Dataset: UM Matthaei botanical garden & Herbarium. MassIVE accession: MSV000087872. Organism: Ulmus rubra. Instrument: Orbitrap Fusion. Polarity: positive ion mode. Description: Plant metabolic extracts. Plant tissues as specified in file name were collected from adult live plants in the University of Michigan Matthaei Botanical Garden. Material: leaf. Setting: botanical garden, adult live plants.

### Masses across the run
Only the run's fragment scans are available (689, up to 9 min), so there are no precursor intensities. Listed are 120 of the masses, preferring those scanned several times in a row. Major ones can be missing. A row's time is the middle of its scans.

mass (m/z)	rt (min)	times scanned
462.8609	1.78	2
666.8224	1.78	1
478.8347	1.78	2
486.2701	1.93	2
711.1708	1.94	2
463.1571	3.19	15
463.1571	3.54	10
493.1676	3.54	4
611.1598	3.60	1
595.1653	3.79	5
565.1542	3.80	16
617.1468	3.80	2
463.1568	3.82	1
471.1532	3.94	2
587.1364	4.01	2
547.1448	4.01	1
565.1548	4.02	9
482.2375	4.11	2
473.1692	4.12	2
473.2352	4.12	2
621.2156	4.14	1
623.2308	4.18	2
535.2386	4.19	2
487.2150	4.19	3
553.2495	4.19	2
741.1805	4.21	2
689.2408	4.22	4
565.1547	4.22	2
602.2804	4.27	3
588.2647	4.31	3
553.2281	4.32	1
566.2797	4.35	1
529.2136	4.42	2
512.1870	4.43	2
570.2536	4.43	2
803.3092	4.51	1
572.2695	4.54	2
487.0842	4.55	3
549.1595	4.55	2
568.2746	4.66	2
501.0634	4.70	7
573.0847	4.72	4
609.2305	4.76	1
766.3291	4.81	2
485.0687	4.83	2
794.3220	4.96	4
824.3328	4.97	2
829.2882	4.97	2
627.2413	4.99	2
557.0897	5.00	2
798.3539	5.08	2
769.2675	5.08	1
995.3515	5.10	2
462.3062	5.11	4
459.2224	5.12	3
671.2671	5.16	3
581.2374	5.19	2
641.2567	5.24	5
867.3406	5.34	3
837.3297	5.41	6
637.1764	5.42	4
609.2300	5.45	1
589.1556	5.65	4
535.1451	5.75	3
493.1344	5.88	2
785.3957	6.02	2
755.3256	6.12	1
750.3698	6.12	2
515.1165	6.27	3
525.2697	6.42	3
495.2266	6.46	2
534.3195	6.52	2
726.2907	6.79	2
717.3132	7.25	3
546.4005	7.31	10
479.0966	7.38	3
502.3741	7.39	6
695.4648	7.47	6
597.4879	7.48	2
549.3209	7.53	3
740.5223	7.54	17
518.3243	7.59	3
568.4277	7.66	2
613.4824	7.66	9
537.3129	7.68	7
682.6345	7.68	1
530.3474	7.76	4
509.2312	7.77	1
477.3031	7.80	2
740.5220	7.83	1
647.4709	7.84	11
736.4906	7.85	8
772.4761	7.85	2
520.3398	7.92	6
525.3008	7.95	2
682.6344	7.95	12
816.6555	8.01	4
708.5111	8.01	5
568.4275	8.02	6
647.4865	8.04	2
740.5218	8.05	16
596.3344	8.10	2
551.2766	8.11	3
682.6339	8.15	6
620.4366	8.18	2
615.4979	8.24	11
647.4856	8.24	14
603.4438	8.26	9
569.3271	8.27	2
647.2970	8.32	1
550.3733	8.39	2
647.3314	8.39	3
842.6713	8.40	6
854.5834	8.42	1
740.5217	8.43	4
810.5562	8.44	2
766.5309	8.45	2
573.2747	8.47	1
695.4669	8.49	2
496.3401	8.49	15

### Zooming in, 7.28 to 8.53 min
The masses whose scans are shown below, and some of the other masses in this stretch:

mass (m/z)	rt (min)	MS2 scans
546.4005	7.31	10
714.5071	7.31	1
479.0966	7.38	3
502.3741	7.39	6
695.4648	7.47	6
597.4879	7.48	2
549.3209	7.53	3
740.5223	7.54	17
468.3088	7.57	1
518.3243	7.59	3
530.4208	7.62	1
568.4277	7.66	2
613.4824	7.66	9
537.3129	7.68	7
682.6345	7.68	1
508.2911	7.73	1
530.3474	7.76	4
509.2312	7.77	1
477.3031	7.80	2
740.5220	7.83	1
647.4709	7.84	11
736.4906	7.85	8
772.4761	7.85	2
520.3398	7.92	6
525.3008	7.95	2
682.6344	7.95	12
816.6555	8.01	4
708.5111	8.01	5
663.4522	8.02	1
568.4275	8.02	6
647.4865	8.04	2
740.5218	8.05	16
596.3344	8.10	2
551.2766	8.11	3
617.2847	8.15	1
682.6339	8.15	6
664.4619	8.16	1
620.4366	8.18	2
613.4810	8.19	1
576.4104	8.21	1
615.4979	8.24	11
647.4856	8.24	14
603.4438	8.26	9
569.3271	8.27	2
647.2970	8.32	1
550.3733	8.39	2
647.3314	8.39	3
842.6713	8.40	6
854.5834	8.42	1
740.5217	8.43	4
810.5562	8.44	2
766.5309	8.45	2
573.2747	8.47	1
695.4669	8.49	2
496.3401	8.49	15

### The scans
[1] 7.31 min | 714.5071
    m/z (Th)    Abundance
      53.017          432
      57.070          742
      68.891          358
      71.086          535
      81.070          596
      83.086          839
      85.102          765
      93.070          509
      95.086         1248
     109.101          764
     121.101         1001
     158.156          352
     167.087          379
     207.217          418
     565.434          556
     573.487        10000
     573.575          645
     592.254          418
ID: Fragments are those of a phosphatidylethanolamine. Mass fits PE 34:3, C39H72NO8P, as [M+H]+. Only the total of carbons and double bonds is known.
Fragment ions:
57.070 C4H9+
71.086 C5H11+
81.070 C6H9+
83.086 C6H11+
85.102 C6H13+
93.070 C7H9+
95.086 C7H11+
109.101 C8H13+
121.101 C9H13+

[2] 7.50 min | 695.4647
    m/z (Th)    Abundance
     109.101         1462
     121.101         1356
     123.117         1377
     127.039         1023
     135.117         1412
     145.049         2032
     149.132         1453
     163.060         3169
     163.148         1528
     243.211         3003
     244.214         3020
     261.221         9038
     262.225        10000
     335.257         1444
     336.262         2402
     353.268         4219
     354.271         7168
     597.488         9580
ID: Tentative composition C39H68O8P+. Class: Glycerophospholipids.
Fragment ions:
109.101 C8H13+
121.101 C9H13+
123.117 C9H15+
127.039 C6H7O3+
135.117 C10H15+
145.049 C6H9O4+
149.132 C11H17+
163.060 C6H11O5+
163.148 C12H19+
243.211 C18H27+
261.221 C18H29O+
597.488 C39H65O4+

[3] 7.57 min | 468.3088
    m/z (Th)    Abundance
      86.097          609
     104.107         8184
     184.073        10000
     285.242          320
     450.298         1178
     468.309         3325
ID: Lipid: LPC 14:0 (C22H46NO7P, [M+H]+).
Fragment ions:
86.097 C5H12N+
104.107 C5H14NO+
184.073 C5H15NO4P+
450.298 C22H45NO6P+
468.309 precursor

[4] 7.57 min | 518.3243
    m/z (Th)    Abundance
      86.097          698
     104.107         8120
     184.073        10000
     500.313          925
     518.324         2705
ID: Lipid: LPC 18:3 (C26H48NO7P, [M+H]+). The chain is known only by its carbons and double bonds.
Fragment ions:
86.097 C5H12N+
104.107 C5H14NO+
184.073 C5H15NO4P+
500.313 C26H47NO6P+
518.324 precursor

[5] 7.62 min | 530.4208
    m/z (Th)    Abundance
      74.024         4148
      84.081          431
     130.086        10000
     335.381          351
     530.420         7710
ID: Candidate ion formulas, none certain: C33H56NO4+, score 0.87. Assuming C33H56NO4+: fragment formulas: 130.086 C6H12NO2+, 84.081 C5H10N+, 74.024 C2H4NO2+.

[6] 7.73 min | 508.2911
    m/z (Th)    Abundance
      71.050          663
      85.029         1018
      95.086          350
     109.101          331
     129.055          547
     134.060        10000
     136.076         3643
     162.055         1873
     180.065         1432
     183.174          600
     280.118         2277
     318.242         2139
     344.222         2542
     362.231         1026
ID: C27H42NO8+; most likely C27H41NO8 as [M+H]+. No structure assigned.
Possible structures for C27H41NO8 [M+H]+ (probability):
19% CCCCCCCCCCCC(=O)NC(=Cc1ccc(OC2OC(C)C(O)C(O)C2O)cc1)C(=O)O (in silico)
81% other
Fragment ions:
71.050 C4H7O+
85.029 C4H5O2+
129.055 C6H9O3+
134.060 C8H8NO+
136.076 C8H10NO+
162.055 C9H8NO2+
180.065 C9H10NO3+
183.174 C12H23O+
344.222 C21H30NO3+

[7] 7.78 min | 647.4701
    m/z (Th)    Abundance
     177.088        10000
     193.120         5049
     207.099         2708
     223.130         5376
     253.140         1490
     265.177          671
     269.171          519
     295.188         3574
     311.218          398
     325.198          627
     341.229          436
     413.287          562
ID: No confident match or formula.

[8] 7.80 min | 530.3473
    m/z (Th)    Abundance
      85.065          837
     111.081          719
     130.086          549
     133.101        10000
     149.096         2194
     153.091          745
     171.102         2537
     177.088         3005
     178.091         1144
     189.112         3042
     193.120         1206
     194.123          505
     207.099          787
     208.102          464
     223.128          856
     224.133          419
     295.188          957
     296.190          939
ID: C31H48NO6+; most likely C31H44O6 as [M+NH4]+. No structure assigned.
Fragment ions:
85.065 C5H9O+
111.081 C7H11O+
133.101 C10H13+
149.096 C10H13O+
153.091 C9H13O2+
171.102 C9H15O3+
189.112 C9H17O4+

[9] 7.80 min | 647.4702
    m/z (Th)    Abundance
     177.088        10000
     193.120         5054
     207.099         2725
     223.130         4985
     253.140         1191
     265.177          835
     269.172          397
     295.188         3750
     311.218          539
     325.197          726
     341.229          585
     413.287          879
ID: Tentative composition C33H68NaO10+. Another ion of the same compound would help confirm this.

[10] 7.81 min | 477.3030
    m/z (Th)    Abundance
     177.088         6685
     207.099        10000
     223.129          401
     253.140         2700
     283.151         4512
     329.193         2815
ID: Unknown.

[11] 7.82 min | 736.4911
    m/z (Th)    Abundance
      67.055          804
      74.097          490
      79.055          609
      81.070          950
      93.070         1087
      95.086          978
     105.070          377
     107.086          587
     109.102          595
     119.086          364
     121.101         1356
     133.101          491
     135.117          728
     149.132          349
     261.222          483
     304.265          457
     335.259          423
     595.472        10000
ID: Level 3: PE 36:6 | C41H70NO8P | [M+H]+.
Fragment ions:
67.055 C5H7+
74.097 C4H12N+
79.055 C6H7+
81.070 C6H9+
93.070 C7H9+
95.086 C7H11+
107.086 C8H11+
109.102 C8H13+
121.101 C9H13+
133.101 C10H13+
135.117 C10H15+
261.222 C18H29O+
304.265 C20H34NO+
335.259 C21H35O3+

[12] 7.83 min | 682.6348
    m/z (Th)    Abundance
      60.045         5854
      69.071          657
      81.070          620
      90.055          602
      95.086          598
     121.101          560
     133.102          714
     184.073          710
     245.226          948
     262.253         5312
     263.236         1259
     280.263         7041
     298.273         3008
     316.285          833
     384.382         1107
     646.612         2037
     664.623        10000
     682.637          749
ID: Composition C42H84NO5+; not identified further.

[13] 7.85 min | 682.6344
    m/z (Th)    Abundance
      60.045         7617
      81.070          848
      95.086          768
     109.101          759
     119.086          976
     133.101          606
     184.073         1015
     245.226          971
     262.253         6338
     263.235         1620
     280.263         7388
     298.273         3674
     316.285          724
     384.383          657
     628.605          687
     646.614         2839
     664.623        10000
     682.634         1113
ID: C42H84NO5+; most likely C42H83NO5 as [M+H]+. No structure assigned.
Fragment ions:
60.045 C2H6NO+
81.070 C6H9+
95.086 C7H11+
109.101 C8H13+
119.086 C9H11+
133.101 C10H13+
245.226 C18H29+
316.285 C18H38NO3+
384.383 C24H50NO2+
628.605 C42H78NO2+
646.614 C42H80NO3+
664.623 C42H82NO4+
682.634 precursor

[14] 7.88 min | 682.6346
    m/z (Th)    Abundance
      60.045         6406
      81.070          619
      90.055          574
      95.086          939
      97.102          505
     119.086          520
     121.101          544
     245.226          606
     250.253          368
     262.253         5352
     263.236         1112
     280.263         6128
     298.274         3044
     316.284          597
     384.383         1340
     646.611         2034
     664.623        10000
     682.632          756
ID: C42H84NO5+; most likely C42H83NO5 as [M+H]+. No structure assigned.
Fragment ions:
60.045 C2H6NO+
81.070 C6H9+
90.055 C3H8NO2+
95.086 C7H11+
97.102 C7H13+
119.086 C9H11+
121.101 C9H13+
262.253 C18H32N+
664.623 C42H82NO4+
682.632 precursor

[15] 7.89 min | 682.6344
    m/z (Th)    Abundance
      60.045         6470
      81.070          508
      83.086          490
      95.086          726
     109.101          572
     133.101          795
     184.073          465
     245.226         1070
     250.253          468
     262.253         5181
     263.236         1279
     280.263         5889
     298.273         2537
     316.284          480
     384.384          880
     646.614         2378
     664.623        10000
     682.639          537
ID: Composition C42H84NO5+; not identified further.

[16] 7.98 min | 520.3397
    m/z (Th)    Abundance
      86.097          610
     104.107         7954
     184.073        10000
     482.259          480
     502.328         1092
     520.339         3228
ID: [M+H]+ of LPC 18:2, C26H50NO7P (rule-based lipid annotation). Double-bond position and branching are not determined.
Fragment ions:
86.097 C5H12N+
104.107 C5H14NO+
184.073 C5H15NO4P+
520.339 precursor

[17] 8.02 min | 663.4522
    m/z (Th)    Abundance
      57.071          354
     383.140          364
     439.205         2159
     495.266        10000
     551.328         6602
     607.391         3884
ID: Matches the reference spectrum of Tris(2,4-di-tert-butylphenyl)phosphate. Formula C42H63O4P, ion [M+H]+, structure CC(C)(C)c1ccc(OP(=O)(Oc2ccc(C(C)(C)C)cc2C(C)(C)C)Oc2ccc(C(C)(C)C)cc2C(C)(C)C)c(C(C)(C)C)c1. Compound class: Organic phosphoric acids and derivatives.
Fragment ions:
439.205 C26H32O4P+
495.266 C30H40O4P+
551.328 C34H48O4P+
607.391 C38H56O4P+

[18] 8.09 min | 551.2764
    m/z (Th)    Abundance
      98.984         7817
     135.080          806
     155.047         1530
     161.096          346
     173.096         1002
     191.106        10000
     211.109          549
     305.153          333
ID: C29H44O8P+; most likely C29H43O8P as [M+H]+. No structure assigned.
Possible structures for C29H43O8P [M+H]+ (probability):
20% CCCCOP(=O)(OCCCC)OCC(O)COc1ccc(C(C)(C)c2ccc(OCC3CO3)cc2)cc1 (in silico)
80% other
Fragment ions:
98.984 H4O4P+
135.080 C9H11O+
155.047 C4H12O4P+
173.096 C12H13O+
191.106 C12H15O2+
211.109 C8H20O4P+

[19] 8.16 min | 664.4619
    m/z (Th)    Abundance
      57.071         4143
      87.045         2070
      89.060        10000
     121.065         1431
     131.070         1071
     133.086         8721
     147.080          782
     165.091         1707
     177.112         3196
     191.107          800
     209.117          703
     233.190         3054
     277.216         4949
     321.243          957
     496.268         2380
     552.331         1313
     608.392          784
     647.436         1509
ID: C34H66NO11+; most likely C34H62O11 as [M+NH4]+. No structure assigned.
Possible structures for C34H62O11 [M+NH4]+ (probability):
48% Oxtoxynol-10, CC(C)(C)CC(C)(C)c1ccc(OCCOCCOCCOCCOCCOCCOCCOCCOCCOCCO)cc1
10% CCCCCCCCc1ccc(OCCOCCOCCOCCOCCOCCOCCOCCOCCOCCO)cc1
42% other
Fragment ions:
57.071 C4H9+
87.045 C4H7O2+
89.060 C4H9O2+
121.065 C8H9O+
131.070 C6H11O3+
133.086 C6H13O3+
147.080 C10H11O+
165.091 C10H13O2+
177.112 C8H17O4+
191.107 C12H15O2+
209.117 C12H17O3+
233.190 C16H25O+
321.243 C20H33O3+
647.436 C34H63O11+

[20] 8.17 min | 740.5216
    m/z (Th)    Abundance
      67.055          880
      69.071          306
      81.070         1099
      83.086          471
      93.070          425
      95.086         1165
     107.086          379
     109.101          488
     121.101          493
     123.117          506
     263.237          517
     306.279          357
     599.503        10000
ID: Lipid: PE 36:4 (C41H74NO8P, [M+H]+). Sum composition; the individual chains are not resolved.
Fragment ions:
67.055 C5H7+
81.070 C6H9+
83.086 C6H11+
93.070 C7H9+
95.086 C7H11+
109.101 C8H13+
121.101 C9H13+
123.117 C9H15+
263.237 C18H31O+

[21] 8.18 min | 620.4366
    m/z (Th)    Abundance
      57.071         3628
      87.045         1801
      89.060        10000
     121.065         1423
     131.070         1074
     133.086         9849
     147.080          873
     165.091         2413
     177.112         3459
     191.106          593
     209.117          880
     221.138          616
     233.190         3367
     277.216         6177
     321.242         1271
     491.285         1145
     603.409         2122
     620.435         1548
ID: C32H62NO10+; most likely C32H58O10 as [M+NH4]+. No structure assigned.
Possible structures for C32H58O10 [M+NH4]+ (probability):
48% Igepal CA, CC(C)(C)CC(C)(C)c1ccc(OCCOCCOCCOCCOCCOCCOCCOCCOCCO)cc1
10% CCCCCCCCc1ccc(OCCOCCOCCOCCOCCOCCOCCOCCOCCO)cc1
42% other
Fragment ions:
57.071 C4H9+
87.045 C4H7O2+
89.060 C4H9O2+
121.065 C8H9O+
131.070 C6H11O3+
133.086 C6H13O3+
147.080 C10H11O+
165.091 C10H13O2+
177.112 C8H17O4+
191.106 C12H15O2+
209.117 C12H17O3+
221.138 C10H21O5+
233.190 C16H25O+
321.242 C20H33O3+
491.285 C24H43O10+
620.435 precursor

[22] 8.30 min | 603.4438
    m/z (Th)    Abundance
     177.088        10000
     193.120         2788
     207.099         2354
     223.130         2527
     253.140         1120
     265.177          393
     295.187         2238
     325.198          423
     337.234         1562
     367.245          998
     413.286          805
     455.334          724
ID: Unassigned.

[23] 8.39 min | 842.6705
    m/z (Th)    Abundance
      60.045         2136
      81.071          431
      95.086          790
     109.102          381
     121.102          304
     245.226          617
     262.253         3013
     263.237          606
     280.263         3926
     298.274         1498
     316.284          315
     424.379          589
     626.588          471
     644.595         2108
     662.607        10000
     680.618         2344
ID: Composition C48H92NO10+; not identified further.

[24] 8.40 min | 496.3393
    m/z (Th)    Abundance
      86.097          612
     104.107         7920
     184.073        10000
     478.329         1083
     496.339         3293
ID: [M+H]+ of LPC 16:0, C24H50NO7P (rule-based lipid annotation).
Fragment ions:
86.097 C5H12N+
104.107 C5H14NO+
184.073 C5H15NO4P+
478.329 C24H49NO6P+
496.339 precursor

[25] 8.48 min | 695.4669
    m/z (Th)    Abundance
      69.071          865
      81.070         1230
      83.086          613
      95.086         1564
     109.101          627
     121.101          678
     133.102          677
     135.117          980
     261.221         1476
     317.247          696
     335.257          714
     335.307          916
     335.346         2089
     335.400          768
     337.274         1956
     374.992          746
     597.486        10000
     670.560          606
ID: Composition C39H68O8P+; not identified further.

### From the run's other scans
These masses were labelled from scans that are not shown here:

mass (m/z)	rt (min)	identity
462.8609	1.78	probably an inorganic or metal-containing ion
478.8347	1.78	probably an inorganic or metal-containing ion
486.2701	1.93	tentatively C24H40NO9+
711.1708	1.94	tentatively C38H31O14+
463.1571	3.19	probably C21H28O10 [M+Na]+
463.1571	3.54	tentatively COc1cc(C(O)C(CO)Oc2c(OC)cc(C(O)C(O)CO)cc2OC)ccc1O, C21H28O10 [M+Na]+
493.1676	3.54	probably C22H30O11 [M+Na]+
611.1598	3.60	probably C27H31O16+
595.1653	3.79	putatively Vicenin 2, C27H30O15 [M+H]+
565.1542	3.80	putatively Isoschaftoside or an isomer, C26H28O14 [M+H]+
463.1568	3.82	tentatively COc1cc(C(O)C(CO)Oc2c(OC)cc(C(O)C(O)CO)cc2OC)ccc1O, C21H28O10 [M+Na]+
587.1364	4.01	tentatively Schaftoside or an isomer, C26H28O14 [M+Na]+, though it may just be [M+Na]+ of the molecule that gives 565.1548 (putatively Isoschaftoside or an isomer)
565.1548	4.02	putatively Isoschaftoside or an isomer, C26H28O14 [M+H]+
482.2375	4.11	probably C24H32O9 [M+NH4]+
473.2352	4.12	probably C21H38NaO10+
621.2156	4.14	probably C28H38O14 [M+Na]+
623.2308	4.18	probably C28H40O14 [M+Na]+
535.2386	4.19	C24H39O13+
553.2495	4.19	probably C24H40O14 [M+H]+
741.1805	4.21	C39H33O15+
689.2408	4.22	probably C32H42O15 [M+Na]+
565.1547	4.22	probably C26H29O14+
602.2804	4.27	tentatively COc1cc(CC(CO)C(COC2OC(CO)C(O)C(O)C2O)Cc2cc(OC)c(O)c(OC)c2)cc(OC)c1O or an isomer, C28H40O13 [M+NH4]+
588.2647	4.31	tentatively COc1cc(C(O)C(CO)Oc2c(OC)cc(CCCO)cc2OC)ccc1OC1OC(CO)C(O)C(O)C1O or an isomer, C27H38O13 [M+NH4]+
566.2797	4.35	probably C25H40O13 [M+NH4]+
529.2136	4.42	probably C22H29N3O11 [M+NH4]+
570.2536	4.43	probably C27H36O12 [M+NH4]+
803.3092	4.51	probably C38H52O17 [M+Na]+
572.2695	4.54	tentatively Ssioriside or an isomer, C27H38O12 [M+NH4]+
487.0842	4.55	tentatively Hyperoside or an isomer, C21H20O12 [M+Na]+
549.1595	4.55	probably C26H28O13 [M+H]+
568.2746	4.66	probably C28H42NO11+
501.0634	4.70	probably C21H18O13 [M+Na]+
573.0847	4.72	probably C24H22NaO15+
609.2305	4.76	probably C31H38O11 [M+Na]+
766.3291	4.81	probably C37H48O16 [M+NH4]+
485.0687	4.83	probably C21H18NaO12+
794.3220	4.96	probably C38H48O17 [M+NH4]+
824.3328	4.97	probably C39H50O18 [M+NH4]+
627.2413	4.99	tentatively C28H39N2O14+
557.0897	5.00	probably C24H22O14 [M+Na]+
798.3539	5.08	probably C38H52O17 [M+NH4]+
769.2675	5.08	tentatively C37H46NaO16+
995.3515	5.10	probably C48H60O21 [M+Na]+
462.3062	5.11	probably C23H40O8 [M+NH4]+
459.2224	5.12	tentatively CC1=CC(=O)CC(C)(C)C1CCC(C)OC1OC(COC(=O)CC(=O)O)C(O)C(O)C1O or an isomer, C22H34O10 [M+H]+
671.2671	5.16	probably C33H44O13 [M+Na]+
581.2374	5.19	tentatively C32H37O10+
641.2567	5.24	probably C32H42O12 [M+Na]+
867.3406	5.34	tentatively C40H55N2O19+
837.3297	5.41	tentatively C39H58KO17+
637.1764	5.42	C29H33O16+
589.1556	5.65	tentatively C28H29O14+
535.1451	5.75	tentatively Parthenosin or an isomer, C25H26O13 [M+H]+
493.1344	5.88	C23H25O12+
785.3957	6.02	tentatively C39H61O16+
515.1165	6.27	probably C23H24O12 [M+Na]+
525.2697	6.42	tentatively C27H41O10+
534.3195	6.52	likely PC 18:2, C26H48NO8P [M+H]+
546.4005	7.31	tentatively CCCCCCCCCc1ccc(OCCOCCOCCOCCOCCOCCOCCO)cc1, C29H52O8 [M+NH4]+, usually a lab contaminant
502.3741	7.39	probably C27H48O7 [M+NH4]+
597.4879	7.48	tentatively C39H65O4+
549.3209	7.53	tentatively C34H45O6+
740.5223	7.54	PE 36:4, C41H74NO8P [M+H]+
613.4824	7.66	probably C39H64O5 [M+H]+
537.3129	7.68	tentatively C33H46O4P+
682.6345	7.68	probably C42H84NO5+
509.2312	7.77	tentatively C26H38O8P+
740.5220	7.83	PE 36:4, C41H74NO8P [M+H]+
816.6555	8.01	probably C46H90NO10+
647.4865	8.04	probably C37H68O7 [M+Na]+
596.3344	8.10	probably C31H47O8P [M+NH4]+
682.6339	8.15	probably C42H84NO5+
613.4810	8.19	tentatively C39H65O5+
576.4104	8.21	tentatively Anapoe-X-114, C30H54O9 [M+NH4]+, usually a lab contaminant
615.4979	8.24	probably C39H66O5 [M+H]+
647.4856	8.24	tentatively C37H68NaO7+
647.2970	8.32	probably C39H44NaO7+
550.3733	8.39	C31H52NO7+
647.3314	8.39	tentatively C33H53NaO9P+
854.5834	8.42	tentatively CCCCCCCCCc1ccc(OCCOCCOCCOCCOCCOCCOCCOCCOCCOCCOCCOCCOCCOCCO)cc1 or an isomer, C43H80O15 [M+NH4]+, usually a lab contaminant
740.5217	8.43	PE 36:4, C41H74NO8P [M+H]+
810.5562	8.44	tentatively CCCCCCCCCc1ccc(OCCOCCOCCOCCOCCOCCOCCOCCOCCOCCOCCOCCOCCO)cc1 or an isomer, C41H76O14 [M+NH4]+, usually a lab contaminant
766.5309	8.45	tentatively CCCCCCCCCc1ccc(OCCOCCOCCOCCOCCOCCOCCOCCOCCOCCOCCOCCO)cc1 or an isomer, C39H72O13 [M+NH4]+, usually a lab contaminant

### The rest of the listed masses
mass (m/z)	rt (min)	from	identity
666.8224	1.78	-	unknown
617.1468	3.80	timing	probably [M+Na]+ of the molecule that gives 595.1653 (putatively Vicenin 2)
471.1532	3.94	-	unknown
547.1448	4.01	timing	probably [M+H-H2O]+ of the molecule that gives 565.1548 (putatively Isoschaftoside or an isomer)
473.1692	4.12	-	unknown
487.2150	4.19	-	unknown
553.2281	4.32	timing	probably [M+H-H2O]+ of the molecule that gives 588.2647 (C27H38O13)
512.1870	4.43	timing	probably [M+H]+ of the molecule that gives 529.2136 (C22H29N3O11)
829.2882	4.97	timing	probably [M+Na]+ of the molecule that gives 824.3328 (C39H50O18)
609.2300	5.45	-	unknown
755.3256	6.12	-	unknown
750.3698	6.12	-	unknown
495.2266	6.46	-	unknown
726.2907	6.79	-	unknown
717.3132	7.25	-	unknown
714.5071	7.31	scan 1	PE 34:3, C39H72NO8P [M+H]+
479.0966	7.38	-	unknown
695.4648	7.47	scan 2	tentatively C39H68O8P+
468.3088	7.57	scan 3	LPC 14:0, C22H46NO7P [M+H]+
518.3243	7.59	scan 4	LPC 18:3, C26H48NO7P [M+H]+
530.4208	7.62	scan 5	unknown
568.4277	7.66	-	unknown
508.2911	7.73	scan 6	probably C27H41NO8 [M+H]+
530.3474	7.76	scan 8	probably C31H44O6 [M+NH4]+
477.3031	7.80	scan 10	unknown
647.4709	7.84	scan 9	tentatively C33H68NaO10+
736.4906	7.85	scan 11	PE 36:6, C41H70NO8P [M+H]+
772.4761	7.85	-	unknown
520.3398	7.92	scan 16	LPC 18:2, C26H50NO7P [M+H]+
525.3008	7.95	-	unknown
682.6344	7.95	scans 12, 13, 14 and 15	probably C42H83NO5 [M+H]+
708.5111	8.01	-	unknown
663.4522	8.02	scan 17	putatively Tris(2,4-di-tert-butylphenyl)phosphate, C42H63O4P [M+H]+, usually a lab contaminant
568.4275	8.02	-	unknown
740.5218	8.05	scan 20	PE 36:4, C41H74NO8P [M+H]+
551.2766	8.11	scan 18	probably C29H43O8P [M+H]+
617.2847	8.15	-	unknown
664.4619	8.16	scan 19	probably C34H62O11 [M+NH4]+
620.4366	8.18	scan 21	probably C32H58O10 [M+NH4]+
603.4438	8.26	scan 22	unknown
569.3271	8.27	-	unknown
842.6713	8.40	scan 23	probably C48H92NO10+
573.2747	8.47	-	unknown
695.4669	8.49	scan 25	probably C39H68O8P+
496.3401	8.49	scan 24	LPC 16:0, C24H50NO7P [M+H]+

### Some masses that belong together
- At 3.79 min, 2 masses probably come from one molecule, putatively Vicenin 2 (C27H30O15): 595.1653 [M+H]+ and 617.1468 [M+Na]+.
- At 4.02 min, 2 masses probably come from one molecule, putatively Isoschaftoside or an isomer (C26H28O14): 565.1548 [M+H]+ and 547.1448 [M+H-H2O]+.
- At 4.31 min, 2 masses probably come from one molecule, tentatively COc1cc(C(O)C(CO)Oc2c(OC)cc(CCCO)cc2OC)ccc1OC1OC(CO)C(O)C(O)C1O or an isomer (C27H38O13): 588.2647 [M+NH4]+ and 553.2281 [M+H-H2O]+.
- At 4.42 min, 2 masses probably come from one molecule, C22H29N3O11: 529.2136 [M+NH4]+ and 512.1870 [M+H]+.
- At 4.97 min, 2 masses probably come from one molecule, C39H50O18: 824.3328 [M+NH4]+ and 829.2882 [M+Na]+.